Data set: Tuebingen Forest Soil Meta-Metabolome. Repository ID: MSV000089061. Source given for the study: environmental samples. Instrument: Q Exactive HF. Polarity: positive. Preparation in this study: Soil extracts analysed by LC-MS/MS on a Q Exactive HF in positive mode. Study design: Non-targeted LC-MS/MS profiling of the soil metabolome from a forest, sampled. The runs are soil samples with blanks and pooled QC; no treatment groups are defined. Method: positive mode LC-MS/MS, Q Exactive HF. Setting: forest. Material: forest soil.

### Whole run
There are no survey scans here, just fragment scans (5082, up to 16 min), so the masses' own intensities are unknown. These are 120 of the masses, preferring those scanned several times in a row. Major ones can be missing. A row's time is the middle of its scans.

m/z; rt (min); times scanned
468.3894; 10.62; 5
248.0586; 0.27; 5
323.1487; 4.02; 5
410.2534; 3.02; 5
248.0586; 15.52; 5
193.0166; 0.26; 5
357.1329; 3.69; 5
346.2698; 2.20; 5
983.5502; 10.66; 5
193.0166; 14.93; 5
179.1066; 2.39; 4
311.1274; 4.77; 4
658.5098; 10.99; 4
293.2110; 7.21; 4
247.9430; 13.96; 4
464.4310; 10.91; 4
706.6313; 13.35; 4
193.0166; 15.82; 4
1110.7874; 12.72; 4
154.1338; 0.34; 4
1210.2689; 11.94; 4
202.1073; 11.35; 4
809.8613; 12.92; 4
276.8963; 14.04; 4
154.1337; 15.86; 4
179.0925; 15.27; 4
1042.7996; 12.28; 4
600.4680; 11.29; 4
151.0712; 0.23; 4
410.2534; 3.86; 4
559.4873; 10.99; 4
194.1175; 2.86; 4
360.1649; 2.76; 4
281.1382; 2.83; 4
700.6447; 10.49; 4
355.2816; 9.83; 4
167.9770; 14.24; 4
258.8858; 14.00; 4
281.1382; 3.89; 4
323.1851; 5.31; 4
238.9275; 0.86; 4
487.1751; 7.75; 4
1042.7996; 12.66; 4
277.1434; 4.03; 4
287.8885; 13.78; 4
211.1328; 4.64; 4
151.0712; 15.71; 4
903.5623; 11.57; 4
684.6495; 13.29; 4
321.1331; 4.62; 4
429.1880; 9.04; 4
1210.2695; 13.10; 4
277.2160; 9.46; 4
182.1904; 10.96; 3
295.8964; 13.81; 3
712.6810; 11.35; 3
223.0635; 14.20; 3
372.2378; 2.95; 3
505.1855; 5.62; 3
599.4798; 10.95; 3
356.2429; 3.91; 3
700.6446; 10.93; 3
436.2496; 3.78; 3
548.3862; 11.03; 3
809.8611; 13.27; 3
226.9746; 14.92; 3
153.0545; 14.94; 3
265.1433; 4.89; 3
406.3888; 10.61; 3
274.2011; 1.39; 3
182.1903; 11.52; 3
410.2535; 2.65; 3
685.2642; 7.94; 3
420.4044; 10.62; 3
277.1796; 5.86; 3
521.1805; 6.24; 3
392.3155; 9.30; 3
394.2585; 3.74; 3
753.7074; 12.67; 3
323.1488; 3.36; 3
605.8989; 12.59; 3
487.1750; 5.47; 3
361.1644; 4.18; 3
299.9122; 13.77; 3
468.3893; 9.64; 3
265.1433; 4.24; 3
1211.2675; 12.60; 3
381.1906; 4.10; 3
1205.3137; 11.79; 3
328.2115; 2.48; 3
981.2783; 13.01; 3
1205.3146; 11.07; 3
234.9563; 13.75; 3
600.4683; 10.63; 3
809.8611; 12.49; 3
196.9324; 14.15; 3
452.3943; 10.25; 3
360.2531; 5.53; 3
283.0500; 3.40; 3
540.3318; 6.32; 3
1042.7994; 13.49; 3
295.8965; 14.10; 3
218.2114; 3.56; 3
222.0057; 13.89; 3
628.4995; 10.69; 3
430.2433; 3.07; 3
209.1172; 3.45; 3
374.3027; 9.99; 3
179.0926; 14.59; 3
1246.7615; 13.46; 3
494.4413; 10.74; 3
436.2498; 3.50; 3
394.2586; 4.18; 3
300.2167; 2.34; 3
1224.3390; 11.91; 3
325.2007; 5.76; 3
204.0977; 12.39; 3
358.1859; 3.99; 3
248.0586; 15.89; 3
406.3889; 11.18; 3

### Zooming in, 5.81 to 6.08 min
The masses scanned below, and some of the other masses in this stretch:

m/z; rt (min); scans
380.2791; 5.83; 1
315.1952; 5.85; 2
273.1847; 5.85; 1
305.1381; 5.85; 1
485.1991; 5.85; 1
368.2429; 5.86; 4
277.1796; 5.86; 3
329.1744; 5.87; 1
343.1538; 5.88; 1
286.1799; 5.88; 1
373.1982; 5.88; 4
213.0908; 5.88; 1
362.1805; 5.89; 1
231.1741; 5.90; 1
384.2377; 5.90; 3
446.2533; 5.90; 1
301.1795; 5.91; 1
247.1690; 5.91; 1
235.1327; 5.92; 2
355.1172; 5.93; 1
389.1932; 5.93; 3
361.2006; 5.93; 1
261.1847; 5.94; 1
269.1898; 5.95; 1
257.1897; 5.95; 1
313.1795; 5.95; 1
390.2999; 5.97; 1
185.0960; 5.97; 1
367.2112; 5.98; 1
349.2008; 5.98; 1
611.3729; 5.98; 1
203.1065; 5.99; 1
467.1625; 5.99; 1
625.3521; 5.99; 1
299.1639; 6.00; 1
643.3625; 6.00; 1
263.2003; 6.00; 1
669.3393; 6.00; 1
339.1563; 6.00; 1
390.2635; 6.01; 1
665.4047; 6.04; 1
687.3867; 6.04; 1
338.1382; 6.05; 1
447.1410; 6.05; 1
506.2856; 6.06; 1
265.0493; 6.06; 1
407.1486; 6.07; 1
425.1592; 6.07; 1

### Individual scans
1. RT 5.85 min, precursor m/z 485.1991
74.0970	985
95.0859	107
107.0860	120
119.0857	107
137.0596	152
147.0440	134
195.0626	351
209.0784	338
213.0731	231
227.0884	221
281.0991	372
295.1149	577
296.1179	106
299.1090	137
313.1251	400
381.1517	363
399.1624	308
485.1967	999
By mass alone: 119.0857 C9H11+, 107.0860 C8H11+, 95.0859 C7H11+, 74.0970 C4H12N+. Formula: undetermined. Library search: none.

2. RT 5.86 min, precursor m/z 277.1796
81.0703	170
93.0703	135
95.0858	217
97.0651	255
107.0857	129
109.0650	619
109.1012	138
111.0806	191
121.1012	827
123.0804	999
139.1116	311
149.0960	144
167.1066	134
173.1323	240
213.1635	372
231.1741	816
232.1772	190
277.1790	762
C17H25O3+; most likely C17H24O3 as [M+H]+. No structure assigned. (p = 0.98).
Candidates for C17H24O3 [M+H]+, with the chance of each: 55% 13-Keto-8(14)-Podocarpen-18-oic acid, CC1(C(=O)O)CCCC2(C)C3CCC(=O)C=C3CCC12; 4% CC1(C(=O)O)CCC2C(CCC3=CC(=O)CCC32C)C1; 3% CC(C)=C1CC(C)(C(=O)O)C23CCCC12CC(=O)CC3; 38% not listed
Annotated peaks: 277.1790 C17H25O3+ (precursor); 231.1741 C16H23O+ (CH2O2 lost); 213.1635 C16H21+ (CH2O2 + H2O lost); 173.1323 C13H17+; 167.1066 C10H15O2+; 139.1116 C9H15O+; 123.0804 C8H11O+; 111.0806 C7H11O+; 109.1012 C8H13+; 109.0650 C7H9O+; 107.0857 C8H11+; 97.0651 C6H9O+; 95.0858 C7H11+; 93.0703 C7H9+; 81.0703 C6H9+

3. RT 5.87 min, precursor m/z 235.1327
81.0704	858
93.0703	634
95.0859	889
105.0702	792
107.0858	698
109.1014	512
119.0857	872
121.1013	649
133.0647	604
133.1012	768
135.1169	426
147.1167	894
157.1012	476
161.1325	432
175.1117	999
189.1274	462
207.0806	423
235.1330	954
The ion is C14H19O3+. (p = 0.99).
Annotated peaks: 235.1330 C14H19O3+ (precursor); 189.1274 C13H17O+ (CH2O2 lost); 175.1117 C12H15O+ (C2H4O2 lost); 161.1325 C12H17+ (C2H2O3 lost); 157.1012 C12H13+ (C2H6O3 lost); 135.1169 C10H15+; 133.0647 C9H9O+; 119.0857 C9H11+; 109.1014 C8H13+; 107.0858 C8H11+; 105.0702 C8H9+; 95.0859 C7H11+; 93.0703 C7H9+; 81.0704 C6H9+

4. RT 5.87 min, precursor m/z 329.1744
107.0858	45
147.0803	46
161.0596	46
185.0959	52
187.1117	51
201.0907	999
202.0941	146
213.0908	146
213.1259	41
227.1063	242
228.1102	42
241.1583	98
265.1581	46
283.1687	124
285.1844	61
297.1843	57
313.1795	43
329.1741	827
C20H25O4+; most likely C20H24O4 as [M+H]+. No structure assigned. (p = 0.87).
Candidates for C20H24O4 [M+H]+, with the chance of each: 10% CC1OC(=O)c2cc3c(cc21)CCC1C(C)(C(=O)O)CCCC31C; 90% not listed
Annotated peaks: 329.1741 C20H25O4+ (precursor); 285.1844 C19H25O2+ (CO2 lost); 241.1583 C17H21O+ (C3H4O3 lost); 227.1063 C15H15O2+; 213.0908 C14H13O2+; 201.0907 C13H13O2+; 187.1117 C13H15O+; 185.0959 C13H13O+; 161.0596 C10H9O2+; 107.0858 C8H11+

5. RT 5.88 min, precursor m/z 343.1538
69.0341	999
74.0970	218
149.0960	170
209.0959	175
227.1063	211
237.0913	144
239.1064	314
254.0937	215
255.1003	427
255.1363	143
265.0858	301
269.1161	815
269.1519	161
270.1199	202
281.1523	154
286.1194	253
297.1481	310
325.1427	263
C20H23O5+; most likely C20H22O5 as [M+H]+. No structure assigned. (p = 0.82).
Annotated peaks: 297.1481 C19H21O3+ (CH2O2 lost); 286.1194 C17H18O4+•; 265.0858 C17H13O3+; 254.0937 C16H14O3+•; 239.1064 C16H15O2+; 237.0913 C16H13O2+; 227.1063 C15H15O2+; 209.0959 C15H13O+; 69.0341 C4H5O+

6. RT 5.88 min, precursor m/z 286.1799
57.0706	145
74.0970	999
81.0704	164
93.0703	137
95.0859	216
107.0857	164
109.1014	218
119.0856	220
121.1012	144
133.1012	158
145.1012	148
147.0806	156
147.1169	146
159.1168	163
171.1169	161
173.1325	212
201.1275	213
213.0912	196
Best ion formula, uncertain: C18H24NO2+. (p = 0.78).
Annotated peaks: 213.0912 C14H13O2+ (C4H11N lost); 201.1275 C14H17O+ (C4H7NO lost); 173.1325 C13H17+; 171.1169 C13H15+; 119.0856 C9H11+; 109.1014 C8H13+; 107.0857 C8H11+; 95.0859 C7H11+; 93.0703 C7H9+; 81.0704 C6H9+; 74.0970 C4H12N+; 57.0706 C4H9+

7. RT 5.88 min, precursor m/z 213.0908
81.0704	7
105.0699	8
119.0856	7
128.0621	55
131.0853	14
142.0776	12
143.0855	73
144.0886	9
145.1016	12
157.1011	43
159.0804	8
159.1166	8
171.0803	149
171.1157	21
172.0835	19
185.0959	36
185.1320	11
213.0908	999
The ion is C14H13O2+. Possibly formed in the source. (p = 1.00).
Annotated peaks: 213.0908 C14H13O2+ (precursor); 185.0959 C13H13O+ (CO lost); 171.0803 C12H11O+ (C2H2O lost); 159.0804 C11H11O+ (C3H2O lost); 157.1011 C12H13+ (C2O2 lost); 143.0855 C11H11+ (C3H2O2 lost); 128.0621 C10H8+•; 105.0699 C8H9+; 81.0704 C6H9+

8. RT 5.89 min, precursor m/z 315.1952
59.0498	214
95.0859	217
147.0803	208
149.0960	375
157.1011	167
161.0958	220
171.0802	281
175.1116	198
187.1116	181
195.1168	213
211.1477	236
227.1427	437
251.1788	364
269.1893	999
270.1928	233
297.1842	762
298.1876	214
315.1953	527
The ion is C20H27O3+. (p = 1.00).
Candidates, with the chance of each: 14% CC(C)c1ccc2c(c1)C(=O)CC1C(C)(C(=O)O)CCCC21C as [M+H]+; 6% CC(C)(O)c1ccc2c(c1)C(O)CC1C(C)(C(=O)O)CCCC21C as [M+H-H2O]+; 80% not listed
Annotated peaks: 315.1953 C20H27O3+ (precursor); 227.1427 C16H19O+ (C4H8O2 lost); 211.1477 C16H19+; 195.1168 C15H15+; 187.1116 C13H15O+; 175.1116 C12H15O+; 171.0802 C12H11O+; 161.0958 C11H13O+; 157.1011 C12H13+; 95.0859 C7H11+; 59.0498 C3H7O+

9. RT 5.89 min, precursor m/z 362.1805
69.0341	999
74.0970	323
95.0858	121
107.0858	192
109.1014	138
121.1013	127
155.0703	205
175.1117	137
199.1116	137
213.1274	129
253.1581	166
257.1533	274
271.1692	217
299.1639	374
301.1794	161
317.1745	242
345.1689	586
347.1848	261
Best ion formula, uncertain: C16H28NO8+. (p = 0.79).
Annotated peaks: 213.1274 C15H17O+; 199.1116 C14H15O+; 175.1117 C12H15O+; 155.0703 C8H11O3+; 109.1014 C8H13+; 107.0858 C8H11+; 95.0858 C7H11+; 69.0341 C4H5O+

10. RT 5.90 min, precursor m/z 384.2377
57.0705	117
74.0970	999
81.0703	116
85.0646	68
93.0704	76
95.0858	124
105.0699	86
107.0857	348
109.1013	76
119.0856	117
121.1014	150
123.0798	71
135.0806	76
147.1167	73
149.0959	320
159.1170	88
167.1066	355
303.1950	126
The ion is C20H34NO6+. (p = 1.00).
Annotated peaks: 303.1950 C19H27O3+; 167.1066 C10H15O2+; 135.0806 C9H11O+; 123.0798 C8H11O+; 119.0856 C9H11+; 109.1013 C8H13+; 107.0857 C8H11+; 105.0699 C8H9+; 95.0858 C7H11+; 93.0704 C7H9+; 85.0646 C5H9O+; 81.0703 C6H9+; 57.0705 C4H9+

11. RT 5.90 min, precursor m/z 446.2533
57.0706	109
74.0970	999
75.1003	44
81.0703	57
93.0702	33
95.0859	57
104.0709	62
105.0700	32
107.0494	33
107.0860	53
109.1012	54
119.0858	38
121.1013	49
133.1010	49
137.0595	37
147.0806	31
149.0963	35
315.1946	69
Tentative formulas, best first: C25H36NO6+, score 0.75. Under C25H36NO6+: fragment formulas: 109.1012 C8H13+, 107.0860 C8H11+, 104.0709 C4H10NO2+, 95.0859 C7H11+, 81.0703 C6H9+, 74.0970 C4H12N+, 57.0706 C4H9+. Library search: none.

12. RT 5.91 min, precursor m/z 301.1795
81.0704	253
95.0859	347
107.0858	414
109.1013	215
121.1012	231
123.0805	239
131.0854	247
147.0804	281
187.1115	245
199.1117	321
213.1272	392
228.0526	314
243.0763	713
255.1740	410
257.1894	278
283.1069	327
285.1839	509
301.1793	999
The ion is C19H25O3+. (p = 1.00).
Annotated peaks: 301.1793 C19H25O3+ (precursor); 255.1740 C18H23O+ (CH2O2 lost); 213.1272 C15H17O+ (C4H8O2 lost); 199.1117 C14H15O+; 187.1115 C13H15O+; 123.0805 C8H11O+; 109.1013 C8H13+; 107.0858 C8H11+; 95.0859 C7H11+; 81.0704 C6H9+

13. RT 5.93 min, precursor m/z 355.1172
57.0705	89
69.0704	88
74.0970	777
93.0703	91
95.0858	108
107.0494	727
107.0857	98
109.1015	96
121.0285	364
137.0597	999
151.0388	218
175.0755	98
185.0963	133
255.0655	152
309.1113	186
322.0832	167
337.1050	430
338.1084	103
C20H19O6+; most likely C20H18O6 as [M+H]+. No structure assigned. (p = 0.83).
Annotated peaks: 322.0832 C19H14O5+•; 255.0655 C15H11O4+; 185.0963 C13H13O+; 175.0755 C11H11O2+; 151.0388 C8H7O3+; 137.0597 C8H9O2+; 121.0285 C7H5O2+; 109.1015 C8H13+; 107.0857 C8H11+; 107.0494 C7H7O+; 95.0858 C7H11+; 93.0703 C7H9+; 69.0704 C5H9+; 57.0705 C4H9+

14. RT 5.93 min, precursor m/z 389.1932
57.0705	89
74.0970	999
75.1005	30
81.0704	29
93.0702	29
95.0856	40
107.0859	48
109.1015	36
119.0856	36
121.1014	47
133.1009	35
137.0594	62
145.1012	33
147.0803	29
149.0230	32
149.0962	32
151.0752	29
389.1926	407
C20H30NaO6+; most likely C20H30O6 as [M+Na]+. No structure assigned. Much of the strong signal is not assigned to this ion.

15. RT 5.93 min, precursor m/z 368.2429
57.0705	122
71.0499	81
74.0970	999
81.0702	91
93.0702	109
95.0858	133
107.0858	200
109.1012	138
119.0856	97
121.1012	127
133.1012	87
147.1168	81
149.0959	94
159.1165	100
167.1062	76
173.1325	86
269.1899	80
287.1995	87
The ion is C20H34NO5+. (p = 0.98).
Annotated peaks: 269.1899 C19H25O+; 173.1325 C13H17+; 167.1062 C10H15O2+; 119.0856 C9H11+; 109.1012 C8H13+; 107.0858 C8H11+; 95.0858 C7H11+; 93.0702 C7H9+; 81.0702 C6H9+; 71.0499 C4H7O+; 57.0705 C4H9+

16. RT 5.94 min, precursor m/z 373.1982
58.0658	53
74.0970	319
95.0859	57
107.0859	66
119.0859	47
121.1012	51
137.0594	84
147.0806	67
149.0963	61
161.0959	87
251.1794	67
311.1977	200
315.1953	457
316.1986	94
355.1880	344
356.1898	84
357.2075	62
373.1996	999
C20H30NaO5+; most likely C20H30O5 as [M+Na]+. No structure assigned. (p = 0.83).
Annotated peaks: 373.1996 C20H30NaO5+ (precursor); 355.1880 C20H28NaO4+ (H2O lost); 315.1953 C20H27O3+; 311.1977 C19H28NaO2+ (CH2O3 lost); 251.1794 C19H23+; 161.0959 C11H13O+; 137.0594 C8H9O2+; 119.0859 C9H11+; 107.0859 C8H11+; 95.0859 C7H11+

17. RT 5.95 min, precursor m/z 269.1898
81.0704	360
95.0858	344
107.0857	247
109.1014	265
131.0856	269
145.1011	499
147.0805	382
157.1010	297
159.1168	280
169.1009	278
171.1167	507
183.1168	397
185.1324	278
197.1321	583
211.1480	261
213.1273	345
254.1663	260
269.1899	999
The ion is C19H25O+. (p = 1.00).
Annotated peaks: 269.1899 C19H25O+ (precursor); 254.1663 C18H22O+•; 213.1273 C15H17O+ (C4H8 lost); 211.1480 C16H19+ (C3H6O lost); 197.1321 C15H17+ (C4H8O lost); 185.1324 C14H17+ (C5H8O lost); 183.1168 C14H15+ (C5H10O lost); 171.1167 C13H15+ (C6H10O lost); 169.1009 C13H13+; 157.1010 C12H13+; 109.1014 C8H13+; 107.0857 C8H11+; 95.0858 C7H11+; 81.0704 C6H9+

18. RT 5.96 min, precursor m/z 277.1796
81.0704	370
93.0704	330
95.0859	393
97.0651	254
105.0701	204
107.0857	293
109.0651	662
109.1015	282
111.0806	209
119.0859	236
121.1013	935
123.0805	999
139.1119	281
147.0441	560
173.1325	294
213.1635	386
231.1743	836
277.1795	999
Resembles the [M+H-H2O]+ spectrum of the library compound (C=C1CCC2C(C)(C(=O)O)CCCC2(C)C1CCC(=CCO)CO, m/z 319.2268); the precursor differs by -C3H6. That gives C17H25O3+. Treat the relationship as a lead only.
Annotated peaks: 277.1795 C17H25O3+ (precursor); 231.1743 C16H23O+ (CH2O2 lost); 213.1635 C16H21+ (CH2O2 + H2O lost); 173.1325 C13H17+; 123.0805 C8H11O+; 119.0859 C9H11+; 109.1015 C8H13+; 109.0651 C7H9O+; 107.0857 C8H11+; 105.0701 C8H9+; 97.0651 C6H9O+; 95.0859 C7H11+; 93.0704 C7H9+; 81.0704 C6H9+

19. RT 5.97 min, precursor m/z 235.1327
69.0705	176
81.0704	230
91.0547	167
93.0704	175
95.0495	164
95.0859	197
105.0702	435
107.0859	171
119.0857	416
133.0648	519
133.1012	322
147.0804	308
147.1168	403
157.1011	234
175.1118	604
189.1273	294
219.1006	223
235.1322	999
C14H19O3+; most likely C14H18O3 as [M+H]+. No structure assigned. (p = 0.84).
Candidates for C14H18O3 [M+H]+, with the chance of each: 22% CC1(C)CC2CC(C=O)=C3COC(=O)CC32C1; 8% CC1CCC2CC(=O)OC2C2(C)C(=O)C=CC12; 6% 4-(6,6-dimethyl-2-bicyclo[3.1.1]hept-2-enyl)oxane-2,6-dione, CC1(C)C2CC=C(C3CC(=O)OC(=O)C3)C1C2; 64% not listed
Annotated peaks: 235.1322 C14H19O3+ (precursor); 189.1273 C13H17O+ (CH2O2 lost); 175.1118 C12H15O+ (C2H4O2 lost); 157.1011 C12H13+ (C2H6O3 lost); 133.0648 C9H9O+; 119.0857 C9H11+; 107.0859 C8H11+; 105.0702 C8H9+; 95.0859 C7H11+; 95.0495 C6H7O+; 93.0704 C7H9+; 91.0547 C7H7+; 81.0704 C6H9+; 69.0705 C5H9+

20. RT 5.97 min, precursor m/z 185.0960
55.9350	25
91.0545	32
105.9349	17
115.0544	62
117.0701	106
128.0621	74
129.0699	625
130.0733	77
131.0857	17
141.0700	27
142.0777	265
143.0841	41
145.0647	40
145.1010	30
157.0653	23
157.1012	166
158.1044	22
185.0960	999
The ion is C13H13O+. (p = 1.00).
Annotated peaks: 185.0960 C13H13O+ (precursor); 157.1012 C12H13+ (CO lost); 145.0647 C10H9O+ (C3H4 lost); 142.0777 C11H10+•; 141.0700 C11H9+ (C2H4O lost); 129.0699 C10H9+ (C3H4O lost); 128.0621 C10H8+•; 117.0701 C9H9+ (C4H4O lost); 115.0544 C9H7+ (C4H6O lost); 91.0545 C7H7+ (C6H6O lost)

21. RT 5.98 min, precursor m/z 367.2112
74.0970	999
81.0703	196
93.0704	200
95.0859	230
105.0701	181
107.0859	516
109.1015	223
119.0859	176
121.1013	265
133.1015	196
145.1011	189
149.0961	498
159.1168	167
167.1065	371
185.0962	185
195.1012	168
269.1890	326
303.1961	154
C20H31O6+; most likely C20H30O6 as [M+H]+. No structure assigned. (p = 0.88).
Annotated peaks: 303.1961 C19H27O3+ (CH2O2 + H2O lost); 195.1012 C11H15O3+; 185.0962 C13H13O+; 167.1065 C10H15O2+; 119.0859 C9H11+; 109.1015 C8H13+; 107.0859 C8H11+; 105.0701 C8H9+; 95.0859 C7H11+; 93.0704 C7H9+; 81.0703 C6H9+

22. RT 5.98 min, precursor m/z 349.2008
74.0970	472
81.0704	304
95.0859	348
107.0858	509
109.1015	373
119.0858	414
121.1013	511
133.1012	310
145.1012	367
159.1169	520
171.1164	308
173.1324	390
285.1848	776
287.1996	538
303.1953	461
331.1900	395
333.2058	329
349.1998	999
C20H29O5+; most likely C20H28O5 as [M+H]+. No structure assigned. (p = 0.87).
Annotated peaks: 349.1998 C20H29O5+ (precursor); 331.1900 C20H27O4+ (H2O lost); 303.1953 C19H27O3+ (CH2O2 lost); 285.1848 C19H25O2+ (CH2O2 + H2O lost); 173.1324 C13H17+; 171.1164 C13H15+; 119.0858 C9H11+; 109.1015 C8H13+; 107.0858 C8H11+; 95.0859 C7H11+; 81.0704 C6H9+

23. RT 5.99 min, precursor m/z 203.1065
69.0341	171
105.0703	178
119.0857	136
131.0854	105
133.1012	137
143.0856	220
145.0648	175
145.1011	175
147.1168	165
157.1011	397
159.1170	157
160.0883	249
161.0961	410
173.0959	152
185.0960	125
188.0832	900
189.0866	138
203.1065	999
The ion is C13H15O2+. (p = 0.96).
Annotated peaks: 203.1065 C13H15O2+ (precursor); 188.0832 C12H12O2+•; 185.0960 C13H13O+ (H2O lost); 173.0959 C12H13O+ (CH2O lost); 161.0961 C11H13O+ (C2H2O lost); 160.0883 C11H12O+•; 157.1011 C12H13+ (CH2O2 lost); 145.0648 C10H9O+ (C3H6O lost); 143.0856 C11H11+ (C2H4O2 lost); 119.0857 C9H11+ (C4H4O2 lost); 105.0703 C8H9+ (C5H6O2 lost); 69.0341 C4H5O+

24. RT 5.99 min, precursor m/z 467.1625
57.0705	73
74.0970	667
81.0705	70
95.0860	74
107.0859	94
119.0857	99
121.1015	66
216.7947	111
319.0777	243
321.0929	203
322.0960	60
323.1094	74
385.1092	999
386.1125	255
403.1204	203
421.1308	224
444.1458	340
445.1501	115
By mass alone: 119.0857 C9H11+, 107.0859 C8H11+, 95.0860 C7H11+, 74.0970 C4H12N+. Formula: undetermined. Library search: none.

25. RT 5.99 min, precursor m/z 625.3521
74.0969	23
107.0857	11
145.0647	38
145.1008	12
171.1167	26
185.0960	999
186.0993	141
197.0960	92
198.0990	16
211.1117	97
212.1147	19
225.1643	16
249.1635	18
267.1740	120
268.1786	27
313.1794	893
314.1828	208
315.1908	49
The ion is C40H49O6+. (p = 0.97).
Annotated peaks: 313.1794 C20H25O3+; 267.1740 C19H23O+; 211.1117 C15H15O+; 197.0960 C14H13O+; 185.0960 C13H13O+

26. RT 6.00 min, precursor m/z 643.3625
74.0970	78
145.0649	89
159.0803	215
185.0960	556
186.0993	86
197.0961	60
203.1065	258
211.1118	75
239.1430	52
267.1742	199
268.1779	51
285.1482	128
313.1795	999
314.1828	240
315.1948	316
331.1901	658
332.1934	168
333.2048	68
The ion is C40H51O7+. Another ion of the same compound would help confirm this. (p = 0.93).
Annotated peaks: 331.1901 C20H27O4+; 313.1795 C20H25O3+; 285.1482 C18H21O3+; 267.1742 C19H23O+; 239.1430 C17H19O+; 211.1118 C15H15O+; 203.1065 C13H15O2+; 197.0961 C14H13O+; 185.0960 C13H13O+; 159.0803 C11H11O+; 145.0649 C10H9O+

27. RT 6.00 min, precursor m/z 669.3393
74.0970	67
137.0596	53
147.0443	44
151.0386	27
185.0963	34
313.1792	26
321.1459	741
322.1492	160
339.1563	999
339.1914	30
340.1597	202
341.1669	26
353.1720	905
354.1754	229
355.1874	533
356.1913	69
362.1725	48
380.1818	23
C39H50NaO8+; most likely C39H50O8 as [M+Na]+. No structure assigned. (p = 0.89).
Annotated peaks: 353.1720 C20H26NaO4+; 339.1563 C19H24NaO4+; 321.1459 C19H22NaO3+; 147.0443 C9H7O2+; 137.0596 C8H9O2+

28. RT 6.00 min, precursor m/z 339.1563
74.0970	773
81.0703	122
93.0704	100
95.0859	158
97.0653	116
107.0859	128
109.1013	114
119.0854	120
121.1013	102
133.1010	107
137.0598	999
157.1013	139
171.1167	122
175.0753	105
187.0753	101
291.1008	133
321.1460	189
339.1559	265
C19H24NaO4+; most likely C19H24O4 as [M+Na]+. No structure assigned. (p = 0.75).
Annotated peaks: 339.1559 C19H24NaO4+ (precursor); 321.1460 C19H22NaO3+ (H2O lost); 187.0753 C12H11O2+; 175.0753 C11H11O2+; 171.1167 C13H15+; 157.1013 C12H13+; 137.0598 C8H9O2+; 119.0854 C9H11+; 109.1013 C8H13+; 107.0859 C8H11+; 97.0653 C6H9O+; 95.0859 C7H11+; 93.0704 C7H9+; 81.0703 C6H9+

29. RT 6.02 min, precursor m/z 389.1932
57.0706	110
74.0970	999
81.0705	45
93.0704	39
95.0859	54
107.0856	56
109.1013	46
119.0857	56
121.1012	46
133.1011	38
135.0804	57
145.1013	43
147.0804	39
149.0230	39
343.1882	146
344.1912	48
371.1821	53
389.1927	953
C20H30NaO6+; most likely C20H30O6 as [M+Na]+. No structure assigned.

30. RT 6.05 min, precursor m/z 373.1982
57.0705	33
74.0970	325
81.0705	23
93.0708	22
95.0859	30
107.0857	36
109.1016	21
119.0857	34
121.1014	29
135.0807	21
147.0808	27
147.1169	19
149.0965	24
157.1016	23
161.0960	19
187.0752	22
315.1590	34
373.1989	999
C20H30NaO5+; most likely C20H30O5 as [M+Na]+. No structure assigned.

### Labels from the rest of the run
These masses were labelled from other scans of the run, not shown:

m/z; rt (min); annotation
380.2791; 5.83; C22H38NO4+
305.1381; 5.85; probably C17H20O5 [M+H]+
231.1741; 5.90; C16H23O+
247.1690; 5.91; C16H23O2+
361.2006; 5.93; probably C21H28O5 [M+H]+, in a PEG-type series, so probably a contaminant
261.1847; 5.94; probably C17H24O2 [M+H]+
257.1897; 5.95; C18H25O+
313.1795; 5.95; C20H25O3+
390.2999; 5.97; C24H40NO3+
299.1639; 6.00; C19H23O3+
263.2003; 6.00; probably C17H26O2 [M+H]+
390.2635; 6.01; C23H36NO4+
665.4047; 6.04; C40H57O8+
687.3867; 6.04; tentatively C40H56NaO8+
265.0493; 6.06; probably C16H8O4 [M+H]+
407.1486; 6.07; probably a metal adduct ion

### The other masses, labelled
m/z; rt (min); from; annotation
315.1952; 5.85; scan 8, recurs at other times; C20H27O3+ (perhaps background, or a peak's tail)
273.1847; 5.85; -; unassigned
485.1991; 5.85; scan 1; unassigned
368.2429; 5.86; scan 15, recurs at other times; C20H34NO5+ (perhaps background, or a peak's tail)
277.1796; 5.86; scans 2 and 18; probably C17H24O3 [M+H]+
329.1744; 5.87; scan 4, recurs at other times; probably C20H24O4 [M+H]+ (perhaps background, or a peak's tail)
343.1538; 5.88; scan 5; probably C20H22O5 [M+H]+
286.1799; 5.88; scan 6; tentatively C18H24NO2+
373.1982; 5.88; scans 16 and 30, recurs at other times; probably C20H30O5 [M+Na]+ (perhaps background, or a peak's tail)
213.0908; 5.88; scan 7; C14H13O2+
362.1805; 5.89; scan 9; tentatively C16H28NO8+
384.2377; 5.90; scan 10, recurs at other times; C20H34NO6+ (perhaps background, or a peak's tail)
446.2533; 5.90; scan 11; unassigned
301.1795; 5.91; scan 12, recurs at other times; C19H25O3+ (perhaps background, or a peak's tail)
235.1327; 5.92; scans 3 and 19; probably C14H18O3 [M+H]+
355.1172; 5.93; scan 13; probably C20H18O6 [M+H]+
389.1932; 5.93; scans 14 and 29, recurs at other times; probably C20H30O6 [M+Na]+ (the spectrum may be mixed) (perhaps background, or a peak's tail)
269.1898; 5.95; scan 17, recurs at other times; C19H25O+ (perhaps background, or a peak's tail)
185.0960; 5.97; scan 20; C13H13O+, in a PEG-type series, so probably a contaminant
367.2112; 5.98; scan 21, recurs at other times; probably C20H30O6 [M+H]+ (perhaps background, or a peak's tail)
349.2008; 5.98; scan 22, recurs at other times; probably C20H28O5 [M+H]+ (perhaps background, or a peak's tail)
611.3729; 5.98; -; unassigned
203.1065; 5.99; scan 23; C13H15O2+
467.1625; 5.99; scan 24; unassigned
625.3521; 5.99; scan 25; C40H49O6+
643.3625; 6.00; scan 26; probably C40H51O7+
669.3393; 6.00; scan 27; probably C39H50O8 [M+Na]+
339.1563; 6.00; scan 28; probably C19H24O4 [M+Na]+
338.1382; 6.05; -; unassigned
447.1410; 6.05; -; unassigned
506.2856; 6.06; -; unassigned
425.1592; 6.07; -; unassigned